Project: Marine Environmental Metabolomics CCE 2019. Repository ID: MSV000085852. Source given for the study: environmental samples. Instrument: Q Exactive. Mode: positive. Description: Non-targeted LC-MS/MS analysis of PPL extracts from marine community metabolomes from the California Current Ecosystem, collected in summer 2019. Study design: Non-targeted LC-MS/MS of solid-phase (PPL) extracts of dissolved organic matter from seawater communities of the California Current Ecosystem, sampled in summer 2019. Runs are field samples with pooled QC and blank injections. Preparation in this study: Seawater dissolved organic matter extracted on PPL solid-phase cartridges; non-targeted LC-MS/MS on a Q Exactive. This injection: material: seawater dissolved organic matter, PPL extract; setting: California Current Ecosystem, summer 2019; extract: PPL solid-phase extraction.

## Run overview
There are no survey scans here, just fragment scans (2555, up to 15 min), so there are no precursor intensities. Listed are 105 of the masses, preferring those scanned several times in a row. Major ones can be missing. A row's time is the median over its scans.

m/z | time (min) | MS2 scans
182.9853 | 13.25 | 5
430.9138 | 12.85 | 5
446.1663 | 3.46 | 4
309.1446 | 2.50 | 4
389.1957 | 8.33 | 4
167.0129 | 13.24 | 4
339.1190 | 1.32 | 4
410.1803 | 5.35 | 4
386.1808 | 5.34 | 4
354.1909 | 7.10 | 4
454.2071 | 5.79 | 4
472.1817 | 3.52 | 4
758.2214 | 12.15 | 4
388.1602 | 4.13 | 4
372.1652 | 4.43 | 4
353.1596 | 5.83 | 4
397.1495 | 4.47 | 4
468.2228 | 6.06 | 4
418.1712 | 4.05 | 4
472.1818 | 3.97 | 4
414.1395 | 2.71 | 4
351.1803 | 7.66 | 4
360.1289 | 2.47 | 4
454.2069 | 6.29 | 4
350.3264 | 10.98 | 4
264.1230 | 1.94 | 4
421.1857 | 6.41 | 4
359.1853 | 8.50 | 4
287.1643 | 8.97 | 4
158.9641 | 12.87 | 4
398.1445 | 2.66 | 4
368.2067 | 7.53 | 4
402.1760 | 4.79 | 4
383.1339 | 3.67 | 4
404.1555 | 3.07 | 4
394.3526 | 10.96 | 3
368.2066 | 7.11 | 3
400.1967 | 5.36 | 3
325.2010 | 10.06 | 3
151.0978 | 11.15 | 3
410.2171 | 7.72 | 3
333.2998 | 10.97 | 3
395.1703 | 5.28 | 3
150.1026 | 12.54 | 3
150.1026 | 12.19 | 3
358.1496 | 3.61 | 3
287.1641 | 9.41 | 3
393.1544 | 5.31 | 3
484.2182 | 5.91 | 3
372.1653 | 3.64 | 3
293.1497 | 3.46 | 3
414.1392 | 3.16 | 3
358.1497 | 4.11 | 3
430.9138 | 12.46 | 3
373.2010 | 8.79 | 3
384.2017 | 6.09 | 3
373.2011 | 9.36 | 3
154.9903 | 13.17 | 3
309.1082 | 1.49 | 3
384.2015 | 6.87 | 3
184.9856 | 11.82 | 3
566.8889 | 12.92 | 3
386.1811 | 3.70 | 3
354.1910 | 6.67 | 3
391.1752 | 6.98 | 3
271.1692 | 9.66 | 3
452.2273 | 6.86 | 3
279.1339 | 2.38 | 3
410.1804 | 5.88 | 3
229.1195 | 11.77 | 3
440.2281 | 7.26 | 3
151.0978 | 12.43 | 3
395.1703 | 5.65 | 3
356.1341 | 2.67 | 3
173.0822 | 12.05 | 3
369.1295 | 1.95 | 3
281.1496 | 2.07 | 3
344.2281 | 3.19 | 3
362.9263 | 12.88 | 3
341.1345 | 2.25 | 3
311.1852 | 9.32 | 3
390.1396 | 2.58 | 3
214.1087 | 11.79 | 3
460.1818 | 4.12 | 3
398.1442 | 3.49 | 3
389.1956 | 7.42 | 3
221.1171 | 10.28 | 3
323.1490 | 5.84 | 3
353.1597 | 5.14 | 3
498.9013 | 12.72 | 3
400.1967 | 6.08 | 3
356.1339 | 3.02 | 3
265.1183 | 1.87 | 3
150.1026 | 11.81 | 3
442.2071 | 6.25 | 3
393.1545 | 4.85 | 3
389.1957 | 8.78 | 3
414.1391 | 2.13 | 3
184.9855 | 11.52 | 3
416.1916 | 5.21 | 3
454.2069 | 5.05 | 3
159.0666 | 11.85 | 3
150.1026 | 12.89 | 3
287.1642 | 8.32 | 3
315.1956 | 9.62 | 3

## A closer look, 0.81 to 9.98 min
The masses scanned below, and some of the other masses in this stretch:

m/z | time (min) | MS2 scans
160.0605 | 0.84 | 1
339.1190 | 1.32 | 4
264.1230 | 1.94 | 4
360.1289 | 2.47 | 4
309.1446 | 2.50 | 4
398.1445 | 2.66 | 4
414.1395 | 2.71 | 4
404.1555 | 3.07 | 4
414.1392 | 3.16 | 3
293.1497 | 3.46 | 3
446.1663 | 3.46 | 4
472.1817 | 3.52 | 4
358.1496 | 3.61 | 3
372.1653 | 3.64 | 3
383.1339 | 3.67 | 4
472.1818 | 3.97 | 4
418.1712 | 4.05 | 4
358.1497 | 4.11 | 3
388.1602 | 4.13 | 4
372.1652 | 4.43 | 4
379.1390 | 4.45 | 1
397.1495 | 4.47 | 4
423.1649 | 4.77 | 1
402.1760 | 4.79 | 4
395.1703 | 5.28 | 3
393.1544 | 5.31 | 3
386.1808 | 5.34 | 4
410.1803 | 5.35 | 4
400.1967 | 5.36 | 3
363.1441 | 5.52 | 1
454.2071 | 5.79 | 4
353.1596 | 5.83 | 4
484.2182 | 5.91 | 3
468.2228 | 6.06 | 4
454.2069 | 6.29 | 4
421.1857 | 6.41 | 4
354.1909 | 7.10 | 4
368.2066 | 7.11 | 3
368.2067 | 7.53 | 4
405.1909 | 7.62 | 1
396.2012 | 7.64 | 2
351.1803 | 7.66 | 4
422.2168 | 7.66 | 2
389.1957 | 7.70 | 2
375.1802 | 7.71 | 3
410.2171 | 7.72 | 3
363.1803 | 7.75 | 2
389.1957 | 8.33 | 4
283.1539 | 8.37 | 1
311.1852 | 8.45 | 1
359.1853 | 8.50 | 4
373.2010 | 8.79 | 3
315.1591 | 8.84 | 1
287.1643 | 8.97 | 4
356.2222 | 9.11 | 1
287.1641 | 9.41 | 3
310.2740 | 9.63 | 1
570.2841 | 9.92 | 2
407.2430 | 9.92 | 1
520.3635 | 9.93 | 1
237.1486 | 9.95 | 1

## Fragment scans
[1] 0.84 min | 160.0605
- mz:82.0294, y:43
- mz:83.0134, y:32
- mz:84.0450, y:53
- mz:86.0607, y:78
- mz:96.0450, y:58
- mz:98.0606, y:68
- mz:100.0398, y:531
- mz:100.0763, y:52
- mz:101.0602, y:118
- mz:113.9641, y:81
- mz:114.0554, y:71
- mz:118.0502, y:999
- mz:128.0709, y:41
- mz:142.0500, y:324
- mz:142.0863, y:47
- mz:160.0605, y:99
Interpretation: Ion formula C6H10NO4+; adduct and structure open. (p = 1.00).
Annotated peaks: 82.0294: C4H4NO+ (loss of C2H6O3); 84.0450: C4H6NO+ (loss of C2H4O3); 86.0607: C4H8NO+ (loss of C2H2O3); 96.0450: C5H6NO+ (loss of CH2O2 + H2O); 98.0606: C5H8NO+ (loss of CH2O3); 100.0398: C4H6NO2+ (loss of C2H4O2); 101.0602: C5H9O2+ (loss of CHNO2); 114.0554: C5H8NO2+ (loss of CH2O2); 118.0502: C4H8NO3+ (loss of C2H2O); 142.0500: C6H8NO3+ (loss of H2O); 160.0605: C6H10NO4+ precursor

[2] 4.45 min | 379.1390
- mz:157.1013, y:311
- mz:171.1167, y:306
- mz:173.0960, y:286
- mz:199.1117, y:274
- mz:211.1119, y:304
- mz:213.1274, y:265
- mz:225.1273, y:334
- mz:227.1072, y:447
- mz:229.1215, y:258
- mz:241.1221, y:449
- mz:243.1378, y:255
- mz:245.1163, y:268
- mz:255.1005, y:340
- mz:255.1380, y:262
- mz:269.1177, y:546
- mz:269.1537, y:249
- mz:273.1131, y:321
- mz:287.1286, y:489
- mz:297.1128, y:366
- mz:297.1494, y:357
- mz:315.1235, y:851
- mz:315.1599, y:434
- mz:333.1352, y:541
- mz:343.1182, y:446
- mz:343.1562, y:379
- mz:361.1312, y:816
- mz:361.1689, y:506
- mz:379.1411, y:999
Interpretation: Ion formula C19H23O8+; adduct and structure open. (p = 0.98).
Annotated peaks: 171.1167: C13H15+; 199.1117: C14H15O+ (loss of C5H8O7); 211.1119: C15H15O+ (loss of C4H8O7); 213.1274: C15H17O+ (loss of C4H6O7); 225.1273: C16H17O+ (loss of C3H6O7); 227.1072: C15H15O2+ (loss of C4H8O6); 241.1221: C16H17O2+ (loss of C3H6O6); 243.1378: C16H19O2+ (loss of C3H4O6); 255.1380: C17H19O2+ (loss of C2H4O6); 269.1177: C17H17O3+ (loss of C2H6O5); 273.1131: C16H17O4+ (loss of C3H6O4); 287.1286: C17H19O4+ (loss of C2H4O4); 297.1128: C18H17O4+; 315.1235: C18H19O5+ (loss of CH2O2 + H2O); 333.1352: C18H21O6+ (loss of CH2O2); 343.1182: C19H19O6+ (loss of 2 H2O); 379.1411: C19H23O8+ precursor

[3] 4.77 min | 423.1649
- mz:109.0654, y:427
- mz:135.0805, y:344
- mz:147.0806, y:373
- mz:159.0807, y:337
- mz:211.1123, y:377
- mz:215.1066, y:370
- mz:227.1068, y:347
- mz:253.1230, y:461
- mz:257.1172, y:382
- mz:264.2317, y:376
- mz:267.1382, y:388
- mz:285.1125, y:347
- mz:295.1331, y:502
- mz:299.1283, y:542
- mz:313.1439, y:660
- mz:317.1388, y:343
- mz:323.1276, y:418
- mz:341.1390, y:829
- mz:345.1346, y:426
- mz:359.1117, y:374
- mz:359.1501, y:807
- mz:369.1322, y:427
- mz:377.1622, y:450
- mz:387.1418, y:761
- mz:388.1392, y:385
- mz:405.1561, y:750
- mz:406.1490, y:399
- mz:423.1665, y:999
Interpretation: Ion C21H27O9+, likely [M+H]+ of C21H26O9; structure open. (p = 0.93). Class: Prenol lipids.
Annotated peaks: 109.0654: C7H9O+; 135.0805: C9H11O+; 147.0806: C10H11O+; 159.0807: C11H11O+; 211.1123: C15H15O+; 215.1066: C14H15O2+; 227.1068: C15H15O2+ (loss of C6H12O7); 253.1230: C17H17O2+ (loss of C4H10O7); 257.1172: C16H17O3+ (loss of C5H10O6); 267.1382: C18H19O2+ (loss of C3H8O7); 285.1125: C17H17O4+ (loss of C4H10O5); 295.1331: C19H19O3+; 299.1283: C18H19O4+ (loss of C3H8O5); 313.1439: C19H21O4+ (loss of C2H6O5); 317.1388: C18H21O5+ (loss of C3H6O4); 341.1390: C20H21O5+; 345.1346: C19H21O6+ (loss of C2H6O3); 359.1501: C20H23O6+ (loss of CH2O2 + H2O); 405.1561: C21H25O8+ (loss of H2O); 423.1665: C21H27O9+ precursor

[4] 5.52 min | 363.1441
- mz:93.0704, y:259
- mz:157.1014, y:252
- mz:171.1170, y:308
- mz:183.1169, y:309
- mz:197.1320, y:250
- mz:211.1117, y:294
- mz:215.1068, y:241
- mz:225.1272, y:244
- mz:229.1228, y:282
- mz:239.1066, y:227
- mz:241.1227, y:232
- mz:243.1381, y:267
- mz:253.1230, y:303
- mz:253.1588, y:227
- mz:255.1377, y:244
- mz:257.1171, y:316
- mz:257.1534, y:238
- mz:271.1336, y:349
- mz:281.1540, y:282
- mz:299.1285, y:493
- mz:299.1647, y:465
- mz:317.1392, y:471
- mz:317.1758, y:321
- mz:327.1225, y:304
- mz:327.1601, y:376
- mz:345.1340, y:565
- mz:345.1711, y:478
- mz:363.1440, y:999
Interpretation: Ion formula C19H23O7+; adduct and structure open. (p = 0.99).
Annotated peaks: 93.0704: C7H9+; 171.1170: C13H15+ (loss of C6H8O7); 183.1169: C14H15+ (loss of C5H8O7); 211.1117: C15H15O+ (loss of C4H8O6); 215.1068: C14H15O2+ (loss of C5H8O5); 225.1272: C16H17O+ (loss of C3H6O6); 229.1228: C15H17O2+ (loss of C4H6O5); 239.1066: C16H15O2+ (loss of C3H8O5); 241.1227: C16H17O2+ (loss of C3H6O5); 243.1381: C16H19O2+ (loss of C3H4O5); 253.1230: C17H17O2+ (loss of C2H6O5); 257.1171: C16H17O3+ (loss of C3H6O4); 271.1336: C17H19O3+ (loss of C2H4O4); 299.1285: C18H19O4+ (loss of CH2O2 + H2O); 317.1392: C18H21O5+ (loss of CH2O2); 345.1340: C19H21O6+ (loss of H2O); 363.1440: C19H23O7+ precursor

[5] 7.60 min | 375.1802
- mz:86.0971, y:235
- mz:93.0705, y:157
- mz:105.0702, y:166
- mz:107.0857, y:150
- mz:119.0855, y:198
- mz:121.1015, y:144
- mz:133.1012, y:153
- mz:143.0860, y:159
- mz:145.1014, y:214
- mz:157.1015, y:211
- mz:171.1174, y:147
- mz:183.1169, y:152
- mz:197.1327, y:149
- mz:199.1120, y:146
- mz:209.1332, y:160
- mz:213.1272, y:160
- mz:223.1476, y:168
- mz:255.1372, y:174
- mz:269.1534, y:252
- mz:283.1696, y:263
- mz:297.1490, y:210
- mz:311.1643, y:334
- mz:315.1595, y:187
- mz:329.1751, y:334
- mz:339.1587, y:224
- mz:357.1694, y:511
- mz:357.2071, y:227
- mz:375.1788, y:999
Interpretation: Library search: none. Formula: undetermined. Losses from the precursor: CH2O2 to 329.1751, C2H4O2 to 315.1595, CH2O2 + H2O to 311.1643, C6H10O5 to 213.1272. By mass alone: 171.1174 C13H15+, 143.0860 C11H11+, 133.1012 C10H13+, 121.1015 C9H13+, 119.0855 C9H11+, 107.0857 C8H11+, 105.0702 C8H9+, 93.0705 C7H9+, 86.0971 C5H12N+.

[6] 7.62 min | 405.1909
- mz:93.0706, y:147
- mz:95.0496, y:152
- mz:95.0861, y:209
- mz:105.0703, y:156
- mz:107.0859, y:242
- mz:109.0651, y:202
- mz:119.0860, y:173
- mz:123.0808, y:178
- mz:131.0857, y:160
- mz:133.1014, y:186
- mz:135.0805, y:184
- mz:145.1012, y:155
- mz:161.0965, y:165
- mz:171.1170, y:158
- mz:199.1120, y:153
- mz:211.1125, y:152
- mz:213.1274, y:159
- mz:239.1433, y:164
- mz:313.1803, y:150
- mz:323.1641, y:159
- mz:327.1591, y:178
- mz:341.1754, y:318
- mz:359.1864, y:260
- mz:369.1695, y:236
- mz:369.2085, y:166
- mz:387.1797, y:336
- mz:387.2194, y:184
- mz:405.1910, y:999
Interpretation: Ion C22H29O7+, likely [M+H]+ of C22H28O7; structure open. (p = 0.86).
Annotated peaks: 93.0706: C7H9+; 95.0496: C6H7O+; 95.0861: C7H11+; 105.0703: C8H9+; 107.0859: C8H11+; 109.0651: C7H9O+; 119.0860: C9H11+; 123.0808: C8H11O+; 131.0857: C10H11+; 133.1014: C10H13+; 135.0805: C9H11O+; 161.0965: C11H13O+; 171.1170: C13H15+; 199.1120: C14H15O+; 211.1125: C15H15O+ (loss of C7H14O6); 213.1274: C15H17O+ (loss of C7H12O6); 239.1433: C17H19O+ (loss of C5H10O6); 313.1803: C20H25O3+ (loss of C2H4O4); 327.1591: C20H23O4+ (loss of C2H6O3); 341.1754: C21H25O4+ (loss of CH2O2 + H2O); 359.1864: C21H27O5+ (loss of CH2O2); 405.1910: C22H29O7+ precursor

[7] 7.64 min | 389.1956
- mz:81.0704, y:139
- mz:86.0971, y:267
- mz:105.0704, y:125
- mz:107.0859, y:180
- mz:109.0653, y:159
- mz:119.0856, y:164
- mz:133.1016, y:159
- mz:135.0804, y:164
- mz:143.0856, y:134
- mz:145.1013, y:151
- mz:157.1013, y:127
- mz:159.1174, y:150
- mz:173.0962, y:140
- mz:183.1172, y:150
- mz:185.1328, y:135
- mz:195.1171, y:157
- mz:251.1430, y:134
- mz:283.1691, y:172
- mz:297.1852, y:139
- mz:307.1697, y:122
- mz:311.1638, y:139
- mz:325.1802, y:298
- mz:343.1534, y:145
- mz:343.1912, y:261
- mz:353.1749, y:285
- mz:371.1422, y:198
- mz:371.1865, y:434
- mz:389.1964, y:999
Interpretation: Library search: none. Formula: undetermined. Losses from the precursor: H2O to 371.1865, 2 H2O to 353.1749, CH2O2 to 343.1912, CH2O2 + H2O to 325.1802. By mass alone: 159.1174 C12H15+, 143.0856 C11H11+, 133.1016 C10H13+, 119.0856 C9H11+, 109.0653 C7H9O+, 107.0859 C8H11+, 105.0704 C8H9+, 86.0971 C5H12N+, 81.0704 C6H9+.

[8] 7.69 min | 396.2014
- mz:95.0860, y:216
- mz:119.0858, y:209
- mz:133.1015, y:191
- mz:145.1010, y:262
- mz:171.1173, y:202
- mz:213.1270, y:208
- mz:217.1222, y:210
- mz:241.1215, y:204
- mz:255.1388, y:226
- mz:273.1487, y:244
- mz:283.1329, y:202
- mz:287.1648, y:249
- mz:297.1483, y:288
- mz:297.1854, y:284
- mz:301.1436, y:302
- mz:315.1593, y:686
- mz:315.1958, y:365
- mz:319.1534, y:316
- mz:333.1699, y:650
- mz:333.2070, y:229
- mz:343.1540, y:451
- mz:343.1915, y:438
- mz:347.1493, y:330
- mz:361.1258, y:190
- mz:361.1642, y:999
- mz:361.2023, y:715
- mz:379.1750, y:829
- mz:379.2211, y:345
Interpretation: Ion C20H30NO7+, likely [M+NH4]+ of C20H26O7; structure open. (p = 0.93).
Annotated peaks: 95.0860: C7H11+; 119.0858: C9H11+; 133.1015: C10H13+; 171.1173: C13H15+; 217.1222: C14H17O2+ (loss of C6H13NO5); 255.1388: C17H19O2+; 273.1487: C17H21O3+ (loss of C3H9NO4); 283.1329: C18H19O3+; 287.1648: C18H23O3+ (loss of C2H7NO4); 301.1436: C18H21O4+; 315.1593: C19H23O4+; 333.1699: C19H25O5+ (loss of CH5NO2); 347.1493: C19H23O6+

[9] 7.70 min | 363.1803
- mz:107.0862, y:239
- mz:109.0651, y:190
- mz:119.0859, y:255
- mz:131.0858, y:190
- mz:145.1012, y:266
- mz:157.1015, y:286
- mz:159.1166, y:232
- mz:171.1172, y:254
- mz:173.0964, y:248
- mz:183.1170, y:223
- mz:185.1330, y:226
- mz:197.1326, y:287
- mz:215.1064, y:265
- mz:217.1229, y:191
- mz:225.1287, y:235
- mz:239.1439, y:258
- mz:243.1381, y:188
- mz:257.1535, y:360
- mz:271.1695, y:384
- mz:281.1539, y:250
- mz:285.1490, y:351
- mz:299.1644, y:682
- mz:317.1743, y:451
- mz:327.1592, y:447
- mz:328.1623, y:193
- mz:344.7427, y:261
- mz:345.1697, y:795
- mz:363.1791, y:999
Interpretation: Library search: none. Formula: undetermined. Losses from the precursor: H2O to 345.1697, 2 H2O to 327.1592, CH2O2 + H2O to 299.1644, C6H12O6 to 183.1170. By mass alone: 171.1172 C13H15+, 131.0858 C10H11+, 119.0859 C9H11+, 109.0651 C7H9O+, 107.0862 C8H11+.

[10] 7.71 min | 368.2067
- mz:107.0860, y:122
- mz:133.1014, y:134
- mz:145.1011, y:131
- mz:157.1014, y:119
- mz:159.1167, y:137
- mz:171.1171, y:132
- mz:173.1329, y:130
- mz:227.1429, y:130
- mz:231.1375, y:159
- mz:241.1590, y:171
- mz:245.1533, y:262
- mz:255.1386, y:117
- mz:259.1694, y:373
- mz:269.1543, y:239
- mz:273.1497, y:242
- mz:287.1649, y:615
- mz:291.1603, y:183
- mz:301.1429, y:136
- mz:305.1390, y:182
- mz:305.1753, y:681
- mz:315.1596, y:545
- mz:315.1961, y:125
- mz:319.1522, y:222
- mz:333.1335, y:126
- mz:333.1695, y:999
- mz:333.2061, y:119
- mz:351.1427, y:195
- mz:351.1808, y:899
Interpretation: Ion C19H30NO6+, likely [M+NH4]+ of C19H26O6; structure open. (p = 0.97).
Annotated peaks: 107.0860: C8H11+; 133.1014: C10H13+; 159.1167: C12H15+; 171.1171: C13H15+ (loss of C6H15NO6); 173.1329: C13H17+ (loss of C6H13NO6); 227.1429: C16H19O+; 241.1590: C17H21O+; 255.1386: C17H19O2+; 259.1694: C17H23O2+ (loss of C2H7NO4); 269.1543: C18H21O2+; 273.1497: C17H21O3+; 287.1649: C18H23O3+; 291.1603: C17H23O4+ (loss of C2H7NO2); 305.1390: C17H21O5+; 305.1753: C18H25O4+ (loss of CH5NO2); 315.1596: C19H23O4+ (loss of 2 H2O + NH3); 351.1808: C19H27O6+ (loss of NH3)

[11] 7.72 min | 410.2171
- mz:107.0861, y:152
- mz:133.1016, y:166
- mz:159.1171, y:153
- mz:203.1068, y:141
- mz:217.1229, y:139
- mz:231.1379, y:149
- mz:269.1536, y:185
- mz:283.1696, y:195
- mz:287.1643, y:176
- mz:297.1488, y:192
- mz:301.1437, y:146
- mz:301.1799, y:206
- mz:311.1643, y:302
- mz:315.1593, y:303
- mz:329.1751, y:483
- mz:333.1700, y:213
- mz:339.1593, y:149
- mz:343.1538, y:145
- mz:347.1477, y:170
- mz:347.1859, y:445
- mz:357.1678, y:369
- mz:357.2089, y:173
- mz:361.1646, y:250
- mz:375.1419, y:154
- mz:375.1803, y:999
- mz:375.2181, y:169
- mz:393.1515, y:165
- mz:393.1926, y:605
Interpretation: Ion C21H32NO7+, likely [M+NH4]+ of C21H28O7; structure open. (p = 0.95).
Annotated peaks: 107.0861: C8H11+; 133.1016: C10H13+; 159.1171: C12H15+; 203.1068: C13H15O2+; 217.1229: C14H17O2+ (loss of C7H15NO5); 231.1379: C15H19O2+ (loss of C6H13NO5); 269.1536: C18H21O2+; 283.1696: C19H23O2+; 287.1643: C18H23O3+ (loss of C3H9NO4); 297.1488: C19H21O3+; 301.1437: C18H21O4+; 301.1799: C19H25O3+ (loss of C2H7NO4); 311.1643: C20H23O3+; 315.1593: C19H23O4+; 329.1751: C20H25O4+; 333.1700: C19H25O5+ (loss of C2H7NO2); 339.1593: C21H23O4+; 347.1859: C20H27O5+ (loss of CH5NO2); 393.1926: C21H29O7+ (loss of NH3)

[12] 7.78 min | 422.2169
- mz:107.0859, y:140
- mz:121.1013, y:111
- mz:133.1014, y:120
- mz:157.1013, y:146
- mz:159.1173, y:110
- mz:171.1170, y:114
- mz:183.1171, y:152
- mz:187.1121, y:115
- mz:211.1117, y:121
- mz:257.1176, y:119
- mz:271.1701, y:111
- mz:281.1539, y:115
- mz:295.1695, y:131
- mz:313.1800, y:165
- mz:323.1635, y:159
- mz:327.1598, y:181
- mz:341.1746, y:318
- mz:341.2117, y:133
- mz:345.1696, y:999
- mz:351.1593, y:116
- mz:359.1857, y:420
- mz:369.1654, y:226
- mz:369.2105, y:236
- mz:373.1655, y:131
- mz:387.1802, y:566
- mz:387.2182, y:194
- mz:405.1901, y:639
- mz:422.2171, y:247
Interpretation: Ion C22H32NO7+, likely [M+NH4]+ of C22H28O7; structure open.

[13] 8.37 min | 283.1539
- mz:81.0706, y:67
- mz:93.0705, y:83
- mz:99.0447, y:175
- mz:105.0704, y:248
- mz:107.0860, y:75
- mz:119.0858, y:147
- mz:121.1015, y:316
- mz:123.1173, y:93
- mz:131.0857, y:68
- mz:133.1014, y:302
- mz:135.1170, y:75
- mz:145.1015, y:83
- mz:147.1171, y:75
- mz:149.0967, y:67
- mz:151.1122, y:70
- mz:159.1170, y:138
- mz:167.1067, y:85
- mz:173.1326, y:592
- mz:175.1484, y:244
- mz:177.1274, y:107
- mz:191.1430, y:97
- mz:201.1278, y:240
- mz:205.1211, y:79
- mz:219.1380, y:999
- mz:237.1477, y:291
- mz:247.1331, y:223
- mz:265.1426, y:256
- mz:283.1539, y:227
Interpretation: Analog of Burrodin (C=C1C(=O)OC2CC(C)C3C(O)CC(=O)C3(C)CC12); mass difference +18.0106, +H2O. (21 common, 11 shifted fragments) That gives C15H23O5+. Treat the relationship as a lead only.
Annotated peaks: 81.0706: C6H9+; 93.0705: C7H9+ (loss of C8H14O5); 105.0704: C8H9+ (loss of C7H14O5); 107.0860: C8H11+ (loss of C7H12O5); 119.0858: C9H11+ (loss of C6H12O5); 121.1015: C9H13+ (loss of C6H10O5); 131.0857: C10H11+ (loss of C5H12O5); 133.1014: C10H13+ (loss of C5H10O5); 135.1170: C10H15+ (loss of C5H8O5); 147.1171: C11H15+ (loss of C4H8O5); 149.0967: C10H13O+ (loss of C5H10O4); 151.1122: C10H15O+ (loss of C5H8O4); 159.1170: C12H15+ (loss of C3H8O5); 167.1067: C10H15O2+ (loss of C5H8O3); 173.1326: C13H17+ (loss of C2H6O5); 177.1274: C12H17O+ (loss of C3H6O4); 191.1430: C13H19O+ (loss of C2H4O4); 201.1278: C14H17O+; 219.1380: C14H19O2+ (loss of CH2O2 + H2O); 247.1331: C15H19O3+ (loss of 2 H2O); 283.1539: C15H23O5+ precursor

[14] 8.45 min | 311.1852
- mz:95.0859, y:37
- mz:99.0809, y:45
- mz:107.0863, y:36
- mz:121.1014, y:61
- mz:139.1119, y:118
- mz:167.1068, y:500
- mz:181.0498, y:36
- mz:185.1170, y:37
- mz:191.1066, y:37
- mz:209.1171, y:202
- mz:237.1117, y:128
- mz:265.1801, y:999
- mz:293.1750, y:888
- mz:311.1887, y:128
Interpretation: Level 3: related to the [M+H]+ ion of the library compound, CC(C(=O)O)=C1CCC2(C)CCC(O)C(C)C2C1=O, with +C2H4O (+44.0262 Da). 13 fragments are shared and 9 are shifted. Ion C17H27O5+, neutral C17H26O5. The link is tentative.
Annotated peaks: 95.0859: C7H11+; 107.0863: C8H11+; 121.1014: C9H13+ (loss of C8H14O5); 139.1119: C9H15O+ (loss of C8H12O4); 167.1068: C10H15O2+ (loss of C7H12O3); 191.1066: C12H15O2+ (loss of C5H12O3); 265.1801: C16H25O3+ (loss of CH2O2); 293.1750: C17H25O4+ (loss of H2O); 311.1887: C17H27O5+ precursor

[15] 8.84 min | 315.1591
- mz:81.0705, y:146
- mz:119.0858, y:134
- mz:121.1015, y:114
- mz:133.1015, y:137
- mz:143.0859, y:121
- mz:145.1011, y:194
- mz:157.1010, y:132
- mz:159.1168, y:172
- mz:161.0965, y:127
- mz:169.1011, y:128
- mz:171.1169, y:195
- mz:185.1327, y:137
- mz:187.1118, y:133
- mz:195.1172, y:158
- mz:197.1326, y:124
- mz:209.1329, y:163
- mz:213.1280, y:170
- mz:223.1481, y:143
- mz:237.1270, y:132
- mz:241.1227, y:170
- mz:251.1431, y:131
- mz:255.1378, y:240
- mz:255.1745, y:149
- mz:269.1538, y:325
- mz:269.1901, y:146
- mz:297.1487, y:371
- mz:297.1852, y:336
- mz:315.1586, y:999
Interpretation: Ion formula C19H23O4+; adduct and structure open. (p = 1.00).
Annotated peaks: 81.0705: C6H9+; 119.0858: C9H11+ (loss of C10H12O4); 121.1015: C9H13+ (loss of C10H10O4); 133.1015: C10H13+ (loss of C9H10O4); 143.0859: C11H11+ (loss of C8H12O4); 159.1168: C12H15+ (loss of C7H8O4); 161.0965: C11H13O+ (loss of C8H10O3); 169.1011: C13H13+ (loss of C6H10O4); 171.1169: C13H15+ (loss of C6H8O4); 185.1327: C14H17+ (loss of C5H6O4); 187.1118: C13H15O+ (loss of C6H8O3); 195.1172: C15H15+ (loss of C4H8O4); 197.1326: C15H17+ (loss of C4H6O4); 209.1329: C16H17+ (loss of C3H6O4); 213.1280: C15H17O+ (loss of C4H6O3); 223.1481: C17H19+ (loss of C2H4O4); 241.1227: C16H17O2+ (loss of C3H6O2); 251.1431: C18H19O+ (loss of CH2O2 + H2O); 255.1378: C17H19O2+ (loss of C2H4O2); 269.1538: C18H21O2+ (loss of CH2O2); 297.1487: C19H21O3+ (loss of H2O); 315.1586: C19H23O4+ precursor

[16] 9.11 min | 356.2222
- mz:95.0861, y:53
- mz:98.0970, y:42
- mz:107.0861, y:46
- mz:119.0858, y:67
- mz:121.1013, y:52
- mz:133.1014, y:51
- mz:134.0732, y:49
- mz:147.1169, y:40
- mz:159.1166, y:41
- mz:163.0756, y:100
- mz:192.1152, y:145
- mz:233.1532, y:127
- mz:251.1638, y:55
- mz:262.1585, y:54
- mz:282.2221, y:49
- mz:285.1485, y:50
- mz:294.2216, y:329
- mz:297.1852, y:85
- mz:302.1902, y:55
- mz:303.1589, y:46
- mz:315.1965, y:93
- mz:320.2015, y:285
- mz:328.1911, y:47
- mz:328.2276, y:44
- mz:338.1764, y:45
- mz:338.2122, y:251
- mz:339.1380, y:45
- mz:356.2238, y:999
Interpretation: Ion formula C22H30NO3+; adduct and structure open. (p = 0.99).
Annotated peaks: 95.0861: C7H11+; 98.0970: C6H12N+; 107.0861: C8H11+; 119.0858: C9H11+; 121.1013: C9H13+; 133.1014: C10H13+; 134.0732: C9H10O+•; 147.1169: C11H15+; 159.1166: C12H15+ (loss of C10H15NO3); 163.0756: C10H11O2+ (loss of C12H19NO); 192.1152: C12H16O2+•; 282.2221: C20H28N+ (loss of C2H2O3); 285.1485: C18H21O3+ (loss of C4H9N); 294.2216: C21H28N+ (loss of CH2O3); 297.1852: C20H25O2+ (loss of C2H5NO); 315.1965: C20H27O3+ (loss of C2H3N); 320.2015: C22H26NO+ (loss of 2 H2O); 328.1911: C20H26NO3+ (loss of C2H4); 328.2276: C21H30NO2+ (loss of CO); 338.2122: C22H28NO2+ (loss of H2O); 356.2238: C22H30NO3+ precursor

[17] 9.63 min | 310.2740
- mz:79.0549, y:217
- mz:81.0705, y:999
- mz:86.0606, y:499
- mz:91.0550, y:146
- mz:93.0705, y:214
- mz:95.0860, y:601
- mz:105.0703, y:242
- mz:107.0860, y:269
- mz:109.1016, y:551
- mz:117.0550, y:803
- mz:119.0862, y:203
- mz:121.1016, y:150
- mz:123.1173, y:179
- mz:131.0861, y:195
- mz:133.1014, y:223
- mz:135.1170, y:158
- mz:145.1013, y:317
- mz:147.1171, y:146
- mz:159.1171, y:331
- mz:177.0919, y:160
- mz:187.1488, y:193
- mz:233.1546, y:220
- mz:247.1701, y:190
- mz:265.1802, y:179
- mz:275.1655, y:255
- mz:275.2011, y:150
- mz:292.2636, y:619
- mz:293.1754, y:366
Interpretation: Ion formula C19H36NO2+; adduct and structure open. (p = 1.00).
Annotated peaks: 79.0549: C6H7+; 81.0705: C6H9+; 86.0606: C4H8NO+; 91.0550: C7H7+; 93.0705: C7H9+; 95.0860: C7H11+; 105.0703: C8H9+; 107.0860: C8H11+; 109.1016: C8H13+; 119.0862: C9H11+; 121.1016: C9H13+ (loss of C10H23NO2); 123.1173: C9H15+ (loss of C10H21NO2); 131.0861: C10H11+; 133.1014: C10H13+; 135.1170: C10H15+ (loss of C9H21NO2); 147.1171: C11H15+; 159.1171: C12H15+; 292.2636: C19H34NO+ (loss of H2O)

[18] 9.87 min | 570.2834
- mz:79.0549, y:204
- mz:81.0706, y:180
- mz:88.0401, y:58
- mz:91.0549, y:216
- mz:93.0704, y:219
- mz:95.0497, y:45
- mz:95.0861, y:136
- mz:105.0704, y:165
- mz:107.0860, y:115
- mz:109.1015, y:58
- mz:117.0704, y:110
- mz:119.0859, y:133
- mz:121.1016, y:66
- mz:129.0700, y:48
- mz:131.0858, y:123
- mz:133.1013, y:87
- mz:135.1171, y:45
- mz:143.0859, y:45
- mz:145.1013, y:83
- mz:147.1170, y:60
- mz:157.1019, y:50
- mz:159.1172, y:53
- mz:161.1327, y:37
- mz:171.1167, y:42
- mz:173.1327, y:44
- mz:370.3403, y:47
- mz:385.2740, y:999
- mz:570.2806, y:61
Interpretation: [M+H]+ of LPS 22:6, C28H44NO9P; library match, given at the level the spectrum supports. (lysophosphatidylserine).
Annotated peaks: 91.0549: C7H7+; 93.0704: C7H9+; 95.0861: C7H11+; 105.0704: C8H9+; 107.0860: C8H11+; 109.1015: C8H13+; 117.0704: C9H9+; 119.0859: C9H11+; 121.1016: C9H13+; 129.0700: C10H9+; 131.0858: C10H11+; 133.1013: C10H13+; 135.1171: C10H15+; 143.0859: C11H11+; 147.1170: C11H15+; 159.1172: C12H15+; 161.1327: C12H17+; 171.1167: C13H15+; 173.1327: C13H17+; 385.2740: C25H37O3+ (loss of C3H8NO6P); 570.2806: C28H45NO9P+ precursor

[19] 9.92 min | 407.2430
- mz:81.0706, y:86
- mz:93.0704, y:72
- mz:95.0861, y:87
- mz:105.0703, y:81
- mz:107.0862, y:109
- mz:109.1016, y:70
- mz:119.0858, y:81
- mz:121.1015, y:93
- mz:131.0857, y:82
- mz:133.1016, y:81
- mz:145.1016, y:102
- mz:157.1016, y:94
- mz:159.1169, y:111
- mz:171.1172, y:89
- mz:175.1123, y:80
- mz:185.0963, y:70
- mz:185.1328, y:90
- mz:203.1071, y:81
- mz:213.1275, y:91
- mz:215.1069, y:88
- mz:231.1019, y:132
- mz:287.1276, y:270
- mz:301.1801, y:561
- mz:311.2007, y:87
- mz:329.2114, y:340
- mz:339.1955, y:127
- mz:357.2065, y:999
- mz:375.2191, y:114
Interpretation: Ion C23H35O6+, likely [M+H]+ of C23H34O6; structure open. (p = 0.90).
Annotated peaks: 81.0706: C6H9+; 93.0704: C7H9+; 95.0861: C7H11+; 105.0703: C8H9+; 107.0862: C8H11+; 109.1016: C8H13+; 119.0858: C9H11+; 121.1015: C9H13+; 131.0857: C10H11+; 133.1016: C10H13+; 159.1169: C12H15+; 171.1172: C13H15+; 175.1123: C12H15O+; 185.0963: C13H13O+; 185.1328: C14H17+; 203.1071: C13H15O2+; 213.1275: C15H17O+ (loss of C8H18O5); 215.1069: C14H15O2+ (loss of C9H20O4); 231.1019: C14H15O3+ (loss of C9H20O3); 301.1801: C19H25O3+ (loss of C4H10O3); 311.2007: C21H27O2+; 329.2114: C21H29O3+ (loss of C2H6O3); 357.2065: C22H29O4+

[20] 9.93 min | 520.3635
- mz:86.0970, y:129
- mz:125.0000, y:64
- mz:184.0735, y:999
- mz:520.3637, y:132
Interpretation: The ion is best explained as C30H50NO6+.
Annotated peaks: 86.0970: C5H12N+; 520.3637: C30H50NO6+ precursor

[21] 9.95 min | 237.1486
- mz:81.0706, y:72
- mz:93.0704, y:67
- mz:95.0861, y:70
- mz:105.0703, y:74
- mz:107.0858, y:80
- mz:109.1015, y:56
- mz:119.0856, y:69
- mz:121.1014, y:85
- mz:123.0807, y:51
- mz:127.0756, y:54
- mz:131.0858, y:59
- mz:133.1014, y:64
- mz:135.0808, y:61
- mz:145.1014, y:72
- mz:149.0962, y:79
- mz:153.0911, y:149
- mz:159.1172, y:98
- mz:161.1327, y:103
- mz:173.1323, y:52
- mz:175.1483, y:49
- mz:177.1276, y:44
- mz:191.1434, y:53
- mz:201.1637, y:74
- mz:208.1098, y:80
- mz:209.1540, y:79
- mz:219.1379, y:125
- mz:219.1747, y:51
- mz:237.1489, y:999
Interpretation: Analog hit: Walleminone | C=C1CC(O)C(O)C(C)C(=O)CC2C1CC2(C)C | [M+H-H2O]+ | delta +1.9793 | +O -CH2. (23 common, 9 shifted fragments) Ion formula C14H21O3+. The formula is firmer than the structure.
Annotated peaks: 81.0706: C6H9+ (loss of C8H12O3); 93.0704: C7H9+ (loss of C7H12O3); 95.0861: C7H11+ (loss of C7H10O3); 105.0703: C8H9+ (loss of C6H12O3); 107.0858: C8H11+ (loss of C6H10O3); 109.1015: C8H13+ (loss of C6H8O3); 119.0856: C9H11+ (loss of C5H10O3); 121.1014: C9H13+ (loss of C5H8O3); 123.0807: C8H11O+ (loss of C6H10O2); 127.0756: C7H11O2+ (loss of C7H10O); 131.0858: C10H11+ (loss of C4H10O3); 133.1014: C10H13+ (loss of C4H8O3); 135.0808: C9H11O+ (loss of C5H10O2); 149.0962: C10H13O+ (loss of C4H8O2); 159.1172: C12H15+ (loss of C2H6O3); 161.1327: C12H17+ (loss of C2H4O3); 173.1323: C13H17+ (loss of CH2O2 + H2O); 175.1483: C13H19+ (loss of CH2O3); 177.1276: C12H17O+ (loss of C2H4O2); 191.1434: C13H19O+ (loss of CH2O2); 219.1379: C14H19O2+ (loss of H2O); 237.1489: C14H21O3+ precursor

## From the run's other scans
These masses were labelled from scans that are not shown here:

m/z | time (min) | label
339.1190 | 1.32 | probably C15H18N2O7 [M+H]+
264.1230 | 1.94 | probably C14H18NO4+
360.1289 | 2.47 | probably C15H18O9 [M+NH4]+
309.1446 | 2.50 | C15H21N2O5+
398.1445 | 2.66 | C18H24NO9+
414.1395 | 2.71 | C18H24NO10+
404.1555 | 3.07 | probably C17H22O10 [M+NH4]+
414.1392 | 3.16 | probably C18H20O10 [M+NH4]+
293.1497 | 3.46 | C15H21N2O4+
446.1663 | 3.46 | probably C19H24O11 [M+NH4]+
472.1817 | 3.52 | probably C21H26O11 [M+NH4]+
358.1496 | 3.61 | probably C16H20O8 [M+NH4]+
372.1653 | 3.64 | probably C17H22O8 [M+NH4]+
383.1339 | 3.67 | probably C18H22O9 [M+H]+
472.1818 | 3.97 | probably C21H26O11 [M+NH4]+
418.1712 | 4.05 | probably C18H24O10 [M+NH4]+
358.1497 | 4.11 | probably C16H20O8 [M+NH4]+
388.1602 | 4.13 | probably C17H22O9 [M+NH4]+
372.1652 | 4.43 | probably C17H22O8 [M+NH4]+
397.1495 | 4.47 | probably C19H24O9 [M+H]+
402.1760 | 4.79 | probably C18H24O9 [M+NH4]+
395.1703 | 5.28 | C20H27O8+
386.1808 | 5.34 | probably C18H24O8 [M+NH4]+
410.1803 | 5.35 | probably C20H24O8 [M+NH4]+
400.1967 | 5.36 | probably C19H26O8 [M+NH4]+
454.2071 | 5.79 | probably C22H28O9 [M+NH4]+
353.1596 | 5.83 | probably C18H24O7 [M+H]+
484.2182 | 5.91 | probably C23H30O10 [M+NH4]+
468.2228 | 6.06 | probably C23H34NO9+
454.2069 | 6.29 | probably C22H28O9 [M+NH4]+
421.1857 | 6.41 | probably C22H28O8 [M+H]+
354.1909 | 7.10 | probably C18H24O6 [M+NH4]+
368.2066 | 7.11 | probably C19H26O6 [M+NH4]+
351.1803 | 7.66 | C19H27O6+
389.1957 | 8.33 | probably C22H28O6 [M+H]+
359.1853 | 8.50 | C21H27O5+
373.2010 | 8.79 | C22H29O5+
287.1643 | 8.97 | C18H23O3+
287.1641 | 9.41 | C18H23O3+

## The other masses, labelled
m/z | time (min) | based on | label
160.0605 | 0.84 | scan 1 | C6H10NO4+
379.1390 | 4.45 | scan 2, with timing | probably [M+H-H2O]+ of the molecule that gives 397.1495 (C19H24O9)
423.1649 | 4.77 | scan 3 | probably C21H26O9 [M+H]+
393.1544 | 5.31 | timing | probably [M+H]+ of the molecule that gives 410.1803 (C20H24O8)
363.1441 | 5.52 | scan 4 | C19H23O7+
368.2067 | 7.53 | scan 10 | probably C19H26O6 [M+NH4]+
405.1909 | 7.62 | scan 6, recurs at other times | probably C22H28O7 [M+H]+ (perhaps background, or a peak's tail)
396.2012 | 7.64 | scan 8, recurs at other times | probably C20H26O7 [M+NH4]+ (perhaps background, or a peak's tail)
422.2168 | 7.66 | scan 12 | probably C22H28O7 [M+NH4]+
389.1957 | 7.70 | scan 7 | unlabelled
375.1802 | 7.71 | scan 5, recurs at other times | unlabelled (perhaps background, or a peak's tail)
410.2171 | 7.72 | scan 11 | probably C21H28O7 [M+NH4]+
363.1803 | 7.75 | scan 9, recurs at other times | unlabelled (perhaps background, or a peak's tail)
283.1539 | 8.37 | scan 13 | C15H23O5+
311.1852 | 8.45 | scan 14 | probably C17H26O5 [M+H]+
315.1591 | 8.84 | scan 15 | C19H23O4+
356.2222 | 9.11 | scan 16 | C22H30NO3+
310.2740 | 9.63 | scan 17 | C19H36NO2+
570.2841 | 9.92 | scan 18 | putatively LPS 22:6, C28H44NO9P [M+H]+
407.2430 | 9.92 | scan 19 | probably C23H34O6 [M+H]+
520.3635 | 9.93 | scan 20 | C30H50NO6+
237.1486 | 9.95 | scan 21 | C14H21O3+

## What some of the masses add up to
- At 4.47 min, 2 masses probably come from one molecule, C19H24O9: 397.1495 [M+H]+ and 379.1390 [M+H-H2O]+.
- At 5.35 min, 2 masses probably come from one molecule, C20H24O8: 410.1803 [M+NH4]+ and 393.1544 [M+H]+.